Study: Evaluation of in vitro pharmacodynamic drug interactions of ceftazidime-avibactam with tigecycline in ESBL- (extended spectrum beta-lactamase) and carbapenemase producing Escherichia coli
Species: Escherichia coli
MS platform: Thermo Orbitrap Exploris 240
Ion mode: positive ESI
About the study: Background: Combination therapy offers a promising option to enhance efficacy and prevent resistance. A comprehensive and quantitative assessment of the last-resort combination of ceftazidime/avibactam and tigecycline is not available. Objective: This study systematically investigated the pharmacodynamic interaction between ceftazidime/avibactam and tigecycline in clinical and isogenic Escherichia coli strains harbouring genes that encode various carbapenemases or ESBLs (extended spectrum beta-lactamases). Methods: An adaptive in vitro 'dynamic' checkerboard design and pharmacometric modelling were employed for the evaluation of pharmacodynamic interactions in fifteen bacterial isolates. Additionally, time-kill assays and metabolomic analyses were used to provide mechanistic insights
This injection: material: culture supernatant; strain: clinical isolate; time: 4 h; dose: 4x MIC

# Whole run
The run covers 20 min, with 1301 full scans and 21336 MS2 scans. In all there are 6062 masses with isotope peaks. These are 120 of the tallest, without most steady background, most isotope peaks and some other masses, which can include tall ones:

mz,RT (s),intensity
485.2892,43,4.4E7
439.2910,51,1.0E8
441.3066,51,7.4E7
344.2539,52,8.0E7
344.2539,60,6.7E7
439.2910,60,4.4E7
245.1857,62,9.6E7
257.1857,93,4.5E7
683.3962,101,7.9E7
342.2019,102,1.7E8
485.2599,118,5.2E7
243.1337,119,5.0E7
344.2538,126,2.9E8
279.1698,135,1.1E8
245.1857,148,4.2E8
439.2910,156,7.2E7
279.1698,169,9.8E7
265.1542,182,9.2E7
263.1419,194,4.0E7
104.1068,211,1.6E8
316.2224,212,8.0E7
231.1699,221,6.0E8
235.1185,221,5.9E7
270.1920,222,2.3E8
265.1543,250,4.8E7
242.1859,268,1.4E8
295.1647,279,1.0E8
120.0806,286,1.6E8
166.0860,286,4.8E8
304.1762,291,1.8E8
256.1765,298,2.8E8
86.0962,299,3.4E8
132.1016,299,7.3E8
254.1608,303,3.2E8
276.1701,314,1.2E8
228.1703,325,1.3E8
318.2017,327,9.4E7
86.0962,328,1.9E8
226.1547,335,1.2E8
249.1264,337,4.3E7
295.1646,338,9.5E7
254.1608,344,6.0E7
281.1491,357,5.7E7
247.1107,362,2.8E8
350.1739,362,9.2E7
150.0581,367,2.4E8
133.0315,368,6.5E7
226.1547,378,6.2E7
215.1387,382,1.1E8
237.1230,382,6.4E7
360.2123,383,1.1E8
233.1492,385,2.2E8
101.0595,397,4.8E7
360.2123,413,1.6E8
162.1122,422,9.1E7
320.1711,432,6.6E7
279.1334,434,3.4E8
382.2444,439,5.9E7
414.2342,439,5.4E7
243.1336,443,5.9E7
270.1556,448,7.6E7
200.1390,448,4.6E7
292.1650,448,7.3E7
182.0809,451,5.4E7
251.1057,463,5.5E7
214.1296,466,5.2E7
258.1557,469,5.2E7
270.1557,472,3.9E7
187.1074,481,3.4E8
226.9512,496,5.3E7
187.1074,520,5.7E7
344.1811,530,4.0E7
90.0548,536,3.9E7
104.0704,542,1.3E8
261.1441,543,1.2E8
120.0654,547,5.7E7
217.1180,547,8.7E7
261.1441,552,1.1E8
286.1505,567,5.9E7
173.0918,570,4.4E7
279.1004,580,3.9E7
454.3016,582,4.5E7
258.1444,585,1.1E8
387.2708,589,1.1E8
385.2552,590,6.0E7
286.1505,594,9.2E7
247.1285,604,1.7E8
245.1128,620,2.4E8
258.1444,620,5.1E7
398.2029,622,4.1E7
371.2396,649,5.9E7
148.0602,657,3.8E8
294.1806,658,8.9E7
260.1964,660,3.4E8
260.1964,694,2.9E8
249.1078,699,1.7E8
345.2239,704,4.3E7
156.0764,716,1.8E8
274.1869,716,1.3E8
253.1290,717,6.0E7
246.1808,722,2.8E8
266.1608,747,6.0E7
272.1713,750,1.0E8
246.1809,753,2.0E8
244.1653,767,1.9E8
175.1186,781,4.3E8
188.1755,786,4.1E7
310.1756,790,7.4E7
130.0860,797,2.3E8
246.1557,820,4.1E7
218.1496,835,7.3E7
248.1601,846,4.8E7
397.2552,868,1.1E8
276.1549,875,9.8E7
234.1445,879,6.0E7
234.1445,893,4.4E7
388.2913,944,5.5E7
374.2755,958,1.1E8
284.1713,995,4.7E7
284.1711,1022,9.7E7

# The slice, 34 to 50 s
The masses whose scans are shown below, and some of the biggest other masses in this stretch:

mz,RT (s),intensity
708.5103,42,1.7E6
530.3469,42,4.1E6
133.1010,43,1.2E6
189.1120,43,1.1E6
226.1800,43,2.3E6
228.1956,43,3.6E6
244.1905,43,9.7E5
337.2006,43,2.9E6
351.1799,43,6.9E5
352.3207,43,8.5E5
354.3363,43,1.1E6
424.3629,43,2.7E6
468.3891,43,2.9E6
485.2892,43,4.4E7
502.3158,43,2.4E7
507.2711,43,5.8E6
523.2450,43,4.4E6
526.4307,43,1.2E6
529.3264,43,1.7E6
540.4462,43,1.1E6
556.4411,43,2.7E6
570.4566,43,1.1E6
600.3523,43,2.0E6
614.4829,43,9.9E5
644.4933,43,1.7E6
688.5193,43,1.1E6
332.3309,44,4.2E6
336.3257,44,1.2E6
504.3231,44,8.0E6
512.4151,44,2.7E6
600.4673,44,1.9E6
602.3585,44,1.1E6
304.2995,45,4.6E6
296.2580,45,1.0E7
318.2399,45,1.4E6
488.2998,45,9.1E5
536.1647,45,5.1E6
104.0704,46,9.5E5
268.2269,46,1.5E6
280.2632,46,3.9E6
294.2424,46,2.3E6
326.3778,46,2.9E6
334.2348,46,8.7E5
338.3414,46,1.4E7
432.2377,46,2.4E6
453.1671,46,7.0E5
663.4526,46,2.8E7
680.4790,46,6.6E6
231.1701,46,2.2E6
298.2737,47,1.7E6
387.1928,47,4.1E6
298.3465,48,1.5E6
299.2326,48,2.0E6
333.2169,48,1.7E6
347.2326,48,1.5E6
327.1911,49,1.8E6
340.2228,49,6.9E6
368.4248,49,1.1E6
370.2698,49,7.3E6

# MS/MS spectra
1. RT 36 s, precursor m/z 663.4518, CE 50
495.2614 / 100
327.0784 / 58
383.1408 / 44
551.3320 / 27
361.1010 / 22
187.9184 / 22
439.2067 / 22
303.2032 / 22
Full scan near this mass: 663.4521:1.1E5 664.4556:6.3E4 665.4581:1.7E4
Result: Ion formula C42H64O4P+; adduct and structure open. A better scan would help confirm this.

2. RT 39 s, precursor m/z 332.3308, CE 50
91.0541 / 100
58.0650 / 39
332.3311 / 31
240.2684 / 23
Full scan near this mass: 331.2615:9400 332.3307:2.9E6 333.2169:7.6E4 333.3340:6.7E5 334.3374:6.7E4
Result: Benzyl-dimethyl-tetradecylammonium, CCCCCCCCCCCCCC[N+](C)(C)Cc1ccccc1 or a close isomer (C23H42N, [M]+). Estimated probability 0.97. Class: Benzene and substituted derivatives.
Peak assignments:
58.0650 C3H8N+
91.0541 C7H7+
240.2684 C16H34N+ loss of C7H8
332.3311 C23H42N+ precursor

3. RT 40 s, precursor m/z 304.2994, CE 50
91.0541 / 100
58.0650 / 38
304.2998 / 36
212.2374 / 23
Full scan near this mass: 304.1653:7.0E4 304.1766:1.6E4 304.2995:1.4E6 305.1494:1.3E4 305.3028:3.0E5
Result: Ion formula C21H38N+; adduct and structure open. Estimated probability 1.00. Class: Benzene and substituted derivatives.
Peak assignments:
58.0650 C3H8N+
91.0541 C7H7+
212.2374 C14H30N+ loss of C7H8
304.2998 C21H38N+ precursor

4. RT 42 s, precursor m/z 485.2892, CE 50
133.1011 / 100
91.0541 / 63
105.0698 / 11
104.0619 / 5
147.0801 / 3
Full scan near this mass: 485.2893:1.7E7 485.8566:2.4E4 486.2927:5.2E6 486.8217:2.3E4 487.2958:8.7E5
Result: Likely CCCc1ccc(C2OC(C(O)CO)C3OC(c4ccc(CCC)cc4)OC(CCC)C3O2)cc1 (C29H40O6, [M+H]+). Estimated probability 0.82. Class: Benzene and substituted derivatives.
Structure candidates for C29H40O6 [M+H]+, most likely first:
CCCc1ccc(C2OC(C(O)CO)C3OC(c4ccc(CCC)cc4)OC(CCC)C3O2)cc1 82%
none of these 18%
Peak assignments:
91.0541 C7H7+ benzyl/tropylium
105.0698 C8H9+
133.1011 C10H13+

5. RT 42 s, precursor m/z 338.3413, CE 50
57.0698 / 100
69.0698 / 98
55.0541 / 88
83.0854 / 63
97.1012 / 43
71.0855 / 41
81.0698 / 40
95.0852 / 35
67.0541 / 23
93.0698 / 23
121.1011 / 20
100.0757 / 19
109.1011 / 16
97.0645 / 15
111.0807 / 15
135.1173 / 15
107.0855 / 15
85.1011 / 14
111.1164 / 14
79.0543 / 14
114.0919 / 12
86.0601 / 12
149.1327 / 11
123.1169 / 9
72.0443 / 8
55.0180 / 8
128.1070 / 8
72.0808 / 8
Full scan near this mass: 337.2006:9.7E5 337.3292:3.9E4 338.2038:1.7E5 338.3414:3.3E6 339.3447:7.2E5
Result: FA 22:1 amide, C22H43NO, [M+H]+ (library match). Compound class: fatty acid amide.
Peak assignments:
55.0541 C4H7+
57.0698 C4H9+
67.0541 C5H7+
69.0698 C5H9+
71.0855 C5H11+
81.0698 C6H9+
83.0854 C6H11+
85.1011 C6H13+
86.0601 C4H8NO+
93.0698 C7H9+
95.0852 C7H11+
97.0645 C6H9O+
97.1012 C7H13+
100.0757 C5H10NO+
107.0855 C8H11+
109.1011 C8H13+
111.0807 C7H11O+
111.1164 C8H15+
114.0919 C6H12NO+
121.1011 C9H13+
123.1169 C9H15+
128.1070 C7H14NO+
135.1173 C10H15+
149.1327 C11H17+

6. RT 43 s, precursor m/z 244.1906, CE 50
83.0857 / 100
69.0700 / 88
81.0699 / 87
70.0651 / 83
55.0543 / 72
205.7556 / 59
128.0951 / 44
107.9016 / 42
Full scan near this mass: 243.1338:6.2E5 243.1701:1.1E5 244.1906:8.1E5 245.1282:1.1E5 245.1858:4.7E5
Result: Ion formula probably C13H26NO3+. Estimated probability 0.79.
Peak assignments:
55.0543 C4H7+
69.0700 C5H9+
70.0651 C4H8N+
81.0699 C6H9+
83.0857 C6H11+

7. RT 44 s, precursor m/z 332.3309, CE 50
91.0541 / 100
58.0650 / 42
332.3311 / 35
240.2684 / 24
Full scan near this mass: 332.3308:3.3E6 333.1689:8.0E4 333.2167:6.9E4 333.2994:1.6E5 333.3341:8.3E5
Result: Ion formula C23H42N+; adduct and structure open. Estimated probability 1.00. Class: Benzene and substituted derivatives.
Peak assignments:
58.0650 C3H8N+
91.0541 C7H7+
240.2684 C16H34N+ loss of C7H8
332.3311 C23H42N+ precursor

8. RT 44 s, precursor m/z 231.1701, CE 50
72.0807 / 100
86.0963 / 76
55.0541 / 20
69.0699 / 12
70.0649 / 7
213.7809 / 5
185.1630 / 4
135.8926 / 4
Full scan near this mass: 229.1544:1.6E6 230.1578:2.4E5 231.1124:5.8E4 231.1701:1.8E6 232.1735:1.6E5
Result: Tentative: ValylIsoleucine (C11H22N2O3, [M+H]+), CCC(C)C(NC(=O)C(N)C(C)C)C(=O)O, or a close isomer. (Organic acids and derivatives > Carboxylic acids and derivatives).
Peak assignments:
55.0541 C4H7+
70.0649 C4H8N+
72.0807 C4H10N+
86.0963 C5H12N+

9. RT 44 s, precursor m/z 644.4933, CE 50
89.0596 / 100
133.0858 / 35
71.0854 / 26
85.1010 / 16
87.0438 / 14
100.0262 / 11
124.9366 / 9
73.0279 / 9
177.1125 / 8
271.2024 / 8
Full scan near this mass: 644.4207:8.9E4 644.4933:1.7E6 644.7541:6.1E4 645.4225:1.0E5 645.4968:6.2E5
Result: Likely formula C32H66O11 ([M+NH4]+, ion C32H70NO11+). Estimated probability 0.94. Class: Organooxygen compounds.
Structure candidates for C32H66O11 [M+NH4]+, most likely first:
CCCCCCCCCCCCOCCOCCOCCOCCOCCOCCOCCOCCOCCOCCO 53%
none of these 47%
Peak assignments:
71.0854 C5H11+
73.0279 C3H5O2+
85.1010 C6H13+
87.0438 C4H7O2+
89.0596 C4H9O2+
133.0858 C6H13O3+
177.1125 C8H17O4+

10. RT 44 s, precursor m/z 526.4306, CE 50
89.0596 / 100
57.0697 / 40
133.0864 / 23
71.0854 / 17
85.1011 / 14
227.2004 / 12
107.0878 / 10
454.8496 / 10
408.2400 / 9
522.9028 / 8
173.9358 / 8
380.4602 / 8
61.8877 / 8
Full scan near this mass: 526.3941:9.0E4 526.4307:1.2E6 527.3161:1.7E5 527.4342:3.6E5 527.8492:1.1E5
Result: Likely formula C27H56O8 ([M+NH4]+, ion C27H60NO8+). Estimated probability 0.91. Class: Organooxygen compounds.
Structure candidates for C27H56O8 [M+NH4]+, most likely first:
CCCCCCCCCCCCCOCCOCCOCCOCCOCCOCCOCCO 45%
CC(C)CCCCCCCCCCOCCOCCOCCOCCOCCOCCOCCO 8%
CCCCCCCCCCCOCCOCCOCCOCCOCCOCCOCCOCC (in silico) 4%
CCCCCCCCCCCCOCC(C)OCCOCCOCCOCCOCCOCCO 3%
none of these 40%
Peak assignments:
57.0697 C4H9+
71.0854 C5H11+
85.1011 C6H13+
227.2004 C14H27O2+

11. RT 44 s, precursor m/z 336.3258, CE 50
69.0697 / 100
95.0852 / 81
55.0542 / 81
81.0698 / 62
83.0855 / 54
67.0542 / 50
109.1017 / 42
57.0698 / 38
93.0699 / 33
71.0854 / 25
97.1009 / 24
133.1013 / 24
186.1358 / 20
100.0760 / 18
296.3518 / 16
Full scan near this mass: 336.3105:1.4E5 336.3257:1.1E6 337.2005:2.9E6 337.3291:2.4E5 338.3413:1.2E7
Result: Tentatively the lipid FA 22:2 amide (C22H41NO, [M+H]+). Estimated probability 0.58.
Peak assignments:
55.0542 C4H7+
57.0698 C4H9+
67.0542 C5H7+
69.0697 C5H9+
71.0854 C5H11+
81.0698 C6H9+
83.0855 C6H11+
93.0699 C7H9+
95.0852 C7H11+
97.1009 C7H13+
100.0760 C5H10NO+
109.1017 C8H13+
133.1013 C10H13+

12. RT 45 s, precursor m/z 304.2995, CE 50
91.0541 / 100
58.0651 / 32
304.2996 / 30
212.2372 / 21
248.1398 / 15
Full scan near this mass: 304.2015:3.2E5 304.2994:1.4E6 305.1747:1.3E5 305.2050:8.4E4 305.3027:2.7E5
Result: Benzododecinium, CCCCCCCCCCCC[N+](C)(C)Cc1ccccc1 or a close isomer (C21H38N, [M]+). Estimated probability 0.96. Class: Benzene and substituted derivatives.
Peak assignments:
58.0651 C3H8N+
91.0541 C7H7+
212.2372 C14H30N+ loss of C7H8
304.2996 C21H38N+ precursor

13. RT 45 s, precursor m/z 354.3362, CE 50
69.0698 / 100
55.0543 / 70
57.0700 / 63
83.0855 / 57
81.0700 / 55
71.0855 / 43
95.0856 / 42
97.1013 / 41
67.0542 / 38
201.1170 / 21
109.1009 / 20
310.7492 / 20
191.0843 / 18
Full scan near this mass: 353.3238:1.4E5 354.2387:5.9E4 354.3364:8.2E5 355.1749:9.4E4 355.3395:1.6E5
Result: Ion formula C22H44NO2+; adduct and structure open. Estimated probability 1.00.
Peak assignments:
55.0543 C4H7+
57.0700 C4H9+
67.0542 C5H7+
69.0698 C5H9+
71.0855 C5H11+
81.0700 C6H9+
83.0855 C6H11+
95.0856 C7H11+
97.1013 C7H13+
109.1009 C8H13+

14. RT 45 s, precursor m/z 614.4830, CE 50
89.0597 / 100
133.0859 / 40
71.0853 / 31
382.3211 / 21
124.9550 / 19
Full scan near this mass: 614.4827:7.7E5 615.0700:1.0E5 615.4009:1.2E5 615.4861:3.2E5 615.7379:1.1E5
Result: Likely formula C31H64O10 ([M+NH4]+, ion C31H68NO10+). Estimated probability 0.90. Class: Organooxygen compounds.
Structure candidates for C31H64O10 [M+NH4]+, most likely first:
CCCCCCCCCCCCCOCCOCCOCCOCCOCCOCCOCCOCCOCCO 47%
CCCCCCCCOCCOCCOCCOCCOCCOCCOCCOCCOCCOCCCCC 12%
none of these 41%
Peak assignments:
71.0853 C5H11+
89.0597 C4H9O2+
133.0859 C6H13O3+

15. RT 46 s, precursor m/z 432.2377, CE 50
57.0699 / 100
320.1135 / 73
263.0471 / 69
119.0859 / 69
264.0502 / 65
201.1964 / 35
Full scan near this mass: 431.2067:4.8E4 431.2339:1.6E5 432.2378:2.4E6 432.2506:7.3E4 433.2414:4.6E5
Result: Ion formula probably C24H34NO6+. A better scan would help confirm this. Estimated probability 0.72.
Peak assignments:
57.0699 C4H9+
119.0859 C9H11+
264.0502 C12H10NO6+
320.1135 C16H18NO6+

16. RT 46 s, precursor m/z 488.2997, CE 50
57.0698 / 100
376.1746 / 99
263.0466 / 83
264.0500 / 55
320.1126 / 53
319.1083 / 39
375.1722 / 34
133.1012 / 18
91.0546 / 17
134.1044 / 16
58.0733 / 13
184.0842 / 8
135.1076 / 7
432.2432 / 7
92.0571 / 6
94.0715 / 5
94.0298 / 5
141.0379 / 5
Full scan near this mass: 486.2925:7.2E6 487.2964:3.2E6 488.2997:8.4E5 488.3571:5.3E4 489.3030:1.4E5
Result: Low-mass fragments fit 133.1012 C10H13+, 91.0546 C7H7+, 57.0698 C4H9+. No confident formula. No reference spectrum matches.

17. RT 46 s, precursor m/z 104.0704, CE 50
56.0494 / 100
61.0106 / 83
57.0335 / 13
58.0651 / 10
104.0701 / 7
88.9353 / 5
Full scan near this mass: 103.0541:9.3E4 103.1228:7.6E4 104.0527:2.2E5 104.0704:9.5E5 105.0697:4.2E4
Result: Likely formula C4H9NO2 ([M+H]+, ion C4H10NO2+). Estimated probability 0.86.
Structure candidates for C4H9NO2 [M+H]+, most likely first:
(3-aminooxetan-3-yl)methanol, NC1(CO)COC1 11%
none of these 89%
Peak assignments:
56.0494 C3H6N+ loss of CH4O2
57.0335 C3H5O+ loss of CH5NO
58.0651 C3H8N+ loss of CH2O2
104.0701 C4H10NO2+ precursor

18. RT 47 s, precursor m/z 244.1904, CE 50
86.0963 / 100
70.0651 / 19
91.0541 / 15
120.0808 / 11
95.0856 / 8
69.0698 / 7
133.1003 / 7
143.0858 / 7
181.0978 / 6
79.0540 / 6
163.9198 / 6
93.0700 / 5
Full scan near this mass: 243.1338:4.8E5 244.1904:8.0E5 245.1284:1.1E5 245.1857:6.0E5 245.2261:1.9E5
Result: Likely formula C13H25NO3 ([M+H]+, ion C13H26NO3+). Estimated probability 0.89. Class: Carboxylic acids and derivatives.
Peak assignments:
69.0698 C5H9+
70.0651 C4H8N+
79.0540 C6H7+
86.0963 C5H12N+
91.0541 C7H7+
93.0700 C7H9+
95.0856 C7H11+
120.0808 C8H10N+
133.1003 C10H13+

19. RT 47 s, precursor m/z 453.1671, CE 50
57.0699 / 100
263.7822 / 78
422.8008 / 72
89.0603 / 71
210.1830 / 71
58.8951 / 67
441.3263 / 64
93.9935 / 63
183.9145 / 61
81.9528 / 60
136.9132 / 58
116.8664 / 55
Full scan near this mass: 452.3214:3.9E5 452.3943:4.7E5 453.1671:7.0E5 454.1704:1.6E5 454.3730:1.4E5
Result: Ion formula probably C24H30KO6+. Another ion of the same compound would help confirm this. Some main peaks are unassigned, so the spectrum may be mixed.

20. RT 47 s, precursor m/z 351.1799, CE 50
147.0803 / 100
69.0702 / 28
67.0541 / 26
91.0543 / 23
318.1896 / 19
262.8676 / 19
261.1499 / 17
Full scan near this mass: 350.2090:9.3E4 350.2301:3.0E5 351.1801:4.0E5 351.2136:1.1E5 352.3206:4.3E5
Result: Ion formula probably C19H27O6+. Estimated probability 0.52.
Peak assignments:
67.0541 C5H7+
69.0702 C5H9+
91.0543 C7H7+
147.0803 C10H11O+

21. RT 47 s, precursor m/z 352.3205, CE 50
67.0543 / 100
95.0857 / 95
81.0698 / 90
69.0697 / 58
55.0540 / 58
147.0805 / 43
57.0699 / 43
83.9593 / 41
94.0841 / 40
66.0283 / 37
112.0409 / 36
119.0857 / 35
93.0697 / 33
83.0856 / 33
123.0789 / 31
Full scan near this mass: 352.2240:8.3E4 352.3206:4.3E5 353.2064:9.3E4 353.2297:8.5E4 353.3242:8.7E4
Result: Ion formula C22H42NO2+; adduct and structure open. Estimated probability 0.98.
Peak assignments:
55.0540 C4H7+
57.0699 C4H9+
67.0543 C5H7+
69.0697 C5H9+
81.0698 C6H9+
83.0856 C6H11+
93.0697 C7H9+
95.0857 C7H11+
119.0857 C9H11+
147.0805 C10H11O+

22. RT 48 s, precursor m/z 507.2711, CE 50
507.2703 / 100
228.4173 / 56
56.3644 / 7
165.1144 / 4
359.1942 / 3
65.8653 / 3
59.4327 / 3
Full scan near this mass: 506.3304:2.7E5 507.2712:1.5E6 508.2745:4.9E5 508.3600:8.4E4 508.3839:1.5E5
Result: Elutes with scan 4, and the two masses fit one molecule, C29H40O6, as [M+H]+ there and [M+Na]+ here. That would make the ion C29H40NaO6+.

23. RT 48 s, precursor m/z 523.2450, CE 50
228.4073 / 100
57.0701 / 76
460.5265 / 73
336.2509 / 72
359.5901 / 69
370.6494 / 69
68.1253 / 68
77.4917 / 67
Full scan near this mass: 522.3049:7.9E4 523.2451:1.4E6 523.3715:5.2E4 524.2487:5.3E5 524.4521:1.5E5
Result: Comes out with scan 4, and the two masses fit one molecule, C29H40O6, as [M+H]+ there and [M+K]+ here. So this ion is probably C29H40KO6+.

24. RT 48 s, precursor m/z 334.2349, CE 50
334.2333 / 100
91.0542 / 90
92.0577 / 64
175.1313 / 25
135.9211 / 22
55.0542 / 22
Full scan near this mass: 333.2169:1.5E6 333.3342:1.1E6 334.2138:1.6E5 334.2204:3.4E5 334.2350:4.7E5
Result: Ion formula C18H33NNaO3+; adduct and structure open. Another ion of the same compound would help confirm this. Estimated probability 0.98.
Peak assignments:
55.0542 C4H7+
91.0542 C7H7+
334.2333 C18H33NNaO3+ precursor

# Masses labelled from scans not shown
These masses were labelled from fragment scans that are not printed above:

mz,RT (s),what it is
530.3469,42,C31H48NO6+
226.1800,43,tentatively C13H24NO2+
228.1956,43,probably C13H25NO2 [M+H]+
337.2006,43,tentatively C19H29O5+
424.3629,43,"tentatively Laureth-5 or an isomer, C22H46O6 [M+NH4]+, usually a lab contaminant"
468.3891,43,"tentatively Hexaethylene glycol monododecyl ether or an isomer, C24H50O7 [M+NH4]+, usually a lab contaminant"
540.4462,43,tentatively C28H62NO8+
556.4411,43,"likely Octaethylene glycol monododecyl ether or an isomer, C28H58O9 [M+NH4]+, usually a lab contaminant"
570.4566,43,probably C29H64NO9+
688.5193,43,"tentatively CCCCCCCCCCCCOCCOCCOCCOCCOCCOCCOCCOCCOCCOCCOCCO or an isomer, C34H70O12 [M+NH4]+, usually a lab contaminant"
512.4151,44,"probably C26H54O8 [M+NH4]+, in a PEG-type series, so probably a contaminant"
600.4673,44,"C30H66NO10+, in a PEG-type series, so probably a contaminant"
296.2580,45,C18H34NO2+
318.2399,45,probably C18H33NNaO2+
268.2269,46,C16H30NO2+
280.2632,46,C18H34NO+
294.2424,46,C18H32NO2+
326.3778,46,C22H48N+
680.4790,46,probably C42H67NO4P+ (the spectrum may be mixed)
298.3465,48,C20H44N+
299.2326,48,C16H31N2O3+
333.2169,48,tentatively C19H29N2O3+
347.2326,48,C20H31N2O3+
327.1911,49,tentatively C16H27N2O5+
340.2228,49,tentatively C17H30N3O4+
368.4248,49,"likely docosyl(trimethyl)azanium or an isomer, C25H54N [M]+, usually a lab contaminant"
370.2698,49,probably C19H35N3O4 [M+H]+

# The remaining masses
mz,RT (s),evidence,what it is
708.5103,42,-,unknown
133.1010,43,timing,probably an in-source fragment of the molecule that gives 485.2892 (C29H40O6)
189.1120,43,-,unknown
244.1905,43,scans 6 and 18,probably C13H25NO3 [M+H]+
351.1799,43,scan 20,tentatively C19H27O6+
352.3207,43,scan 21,C22H42NO2+
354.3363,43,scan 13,C22H44NO2+
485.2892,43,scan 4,"likely CCCc1ccc(C2OC(C(O)CO)C3OC(c4ccc(CCC)cc4)OC(CCC)C3O2)cc1, C29H40O6 [M+H]+"
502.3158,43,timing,probably [M+NH4]+ of the molecule that gives 485.2892 (C29H40O6)
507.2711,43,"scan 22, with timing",probably [M+Na]+ of the molecule that gives 485.2892 (C29H40O6)
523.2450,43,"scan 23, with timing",probably [M+K]+ of the molecule that gives 485.2892 (C29H40O6)
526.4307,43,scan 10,probably C27H56O8 [M+NH4]+
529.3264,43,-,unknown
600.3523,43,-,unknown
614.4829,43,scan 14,probably C31H64O10 [M+NH4]+
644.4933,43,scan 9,"probably C32H66O11 [M+NH4]+, in a PEG-type series, so probably a contaminant"
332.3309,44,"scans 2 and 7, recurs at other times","Benzyl-dimethyl-tetradecylammonium or an isomer, C23H42N [M]+, usually a lab contaminant (perhaps background, or a peak's tail)"
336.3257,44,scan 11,"tentatively FA 22:2 amide, C22H41NO [M+H]+, usually a lab contaminant"
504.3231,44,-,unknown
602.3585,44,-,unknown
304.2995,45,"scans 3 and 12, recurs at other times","Benzododecinium or an isomer, C21H38N [M]+, usually a lab contaminant (perhaps background, or a peak's tail)"
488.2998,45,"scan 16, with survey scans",probably an isotope peak of 485.2892
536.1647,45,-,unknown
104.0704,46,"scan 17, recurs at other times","probably C4H9NO2 [M+H]+ (perhaps background, or a peak's tail)"
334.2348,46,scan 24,probably C18H33NNaO3+
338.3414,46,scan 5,"putatively FA 22:1 amide, C22H43NO [M+H]+, usually a lab contaminant"
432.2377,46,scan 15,tentatively C24H34NO6+
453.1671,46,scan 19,tentatively C24H30KO6+ (the spectrum may be mixed)
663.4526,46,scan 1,probably C42H64O4P+
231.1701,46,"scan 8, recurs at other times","tentatively ValylIsoleucine or an isomer, C11H22N2O3 [M+H]+ (perhaps background, or a peak's tail)"
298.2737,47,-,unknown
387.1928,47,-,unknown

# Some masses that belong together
- At 43 s, 5 masses probably come from one molecule, likely CCCc1ccc(C2OC(C(O)CO)C3OC(c4ccc(CCC)cc4)OC(CCC)C3O2)cc1 (C29H40O6): 485.2892 [M+H]+, 507.2711 [M+Na]+, 502.3158 [M+NH4]+, 523.2450 [M+K]+ and 133.1010 fragment.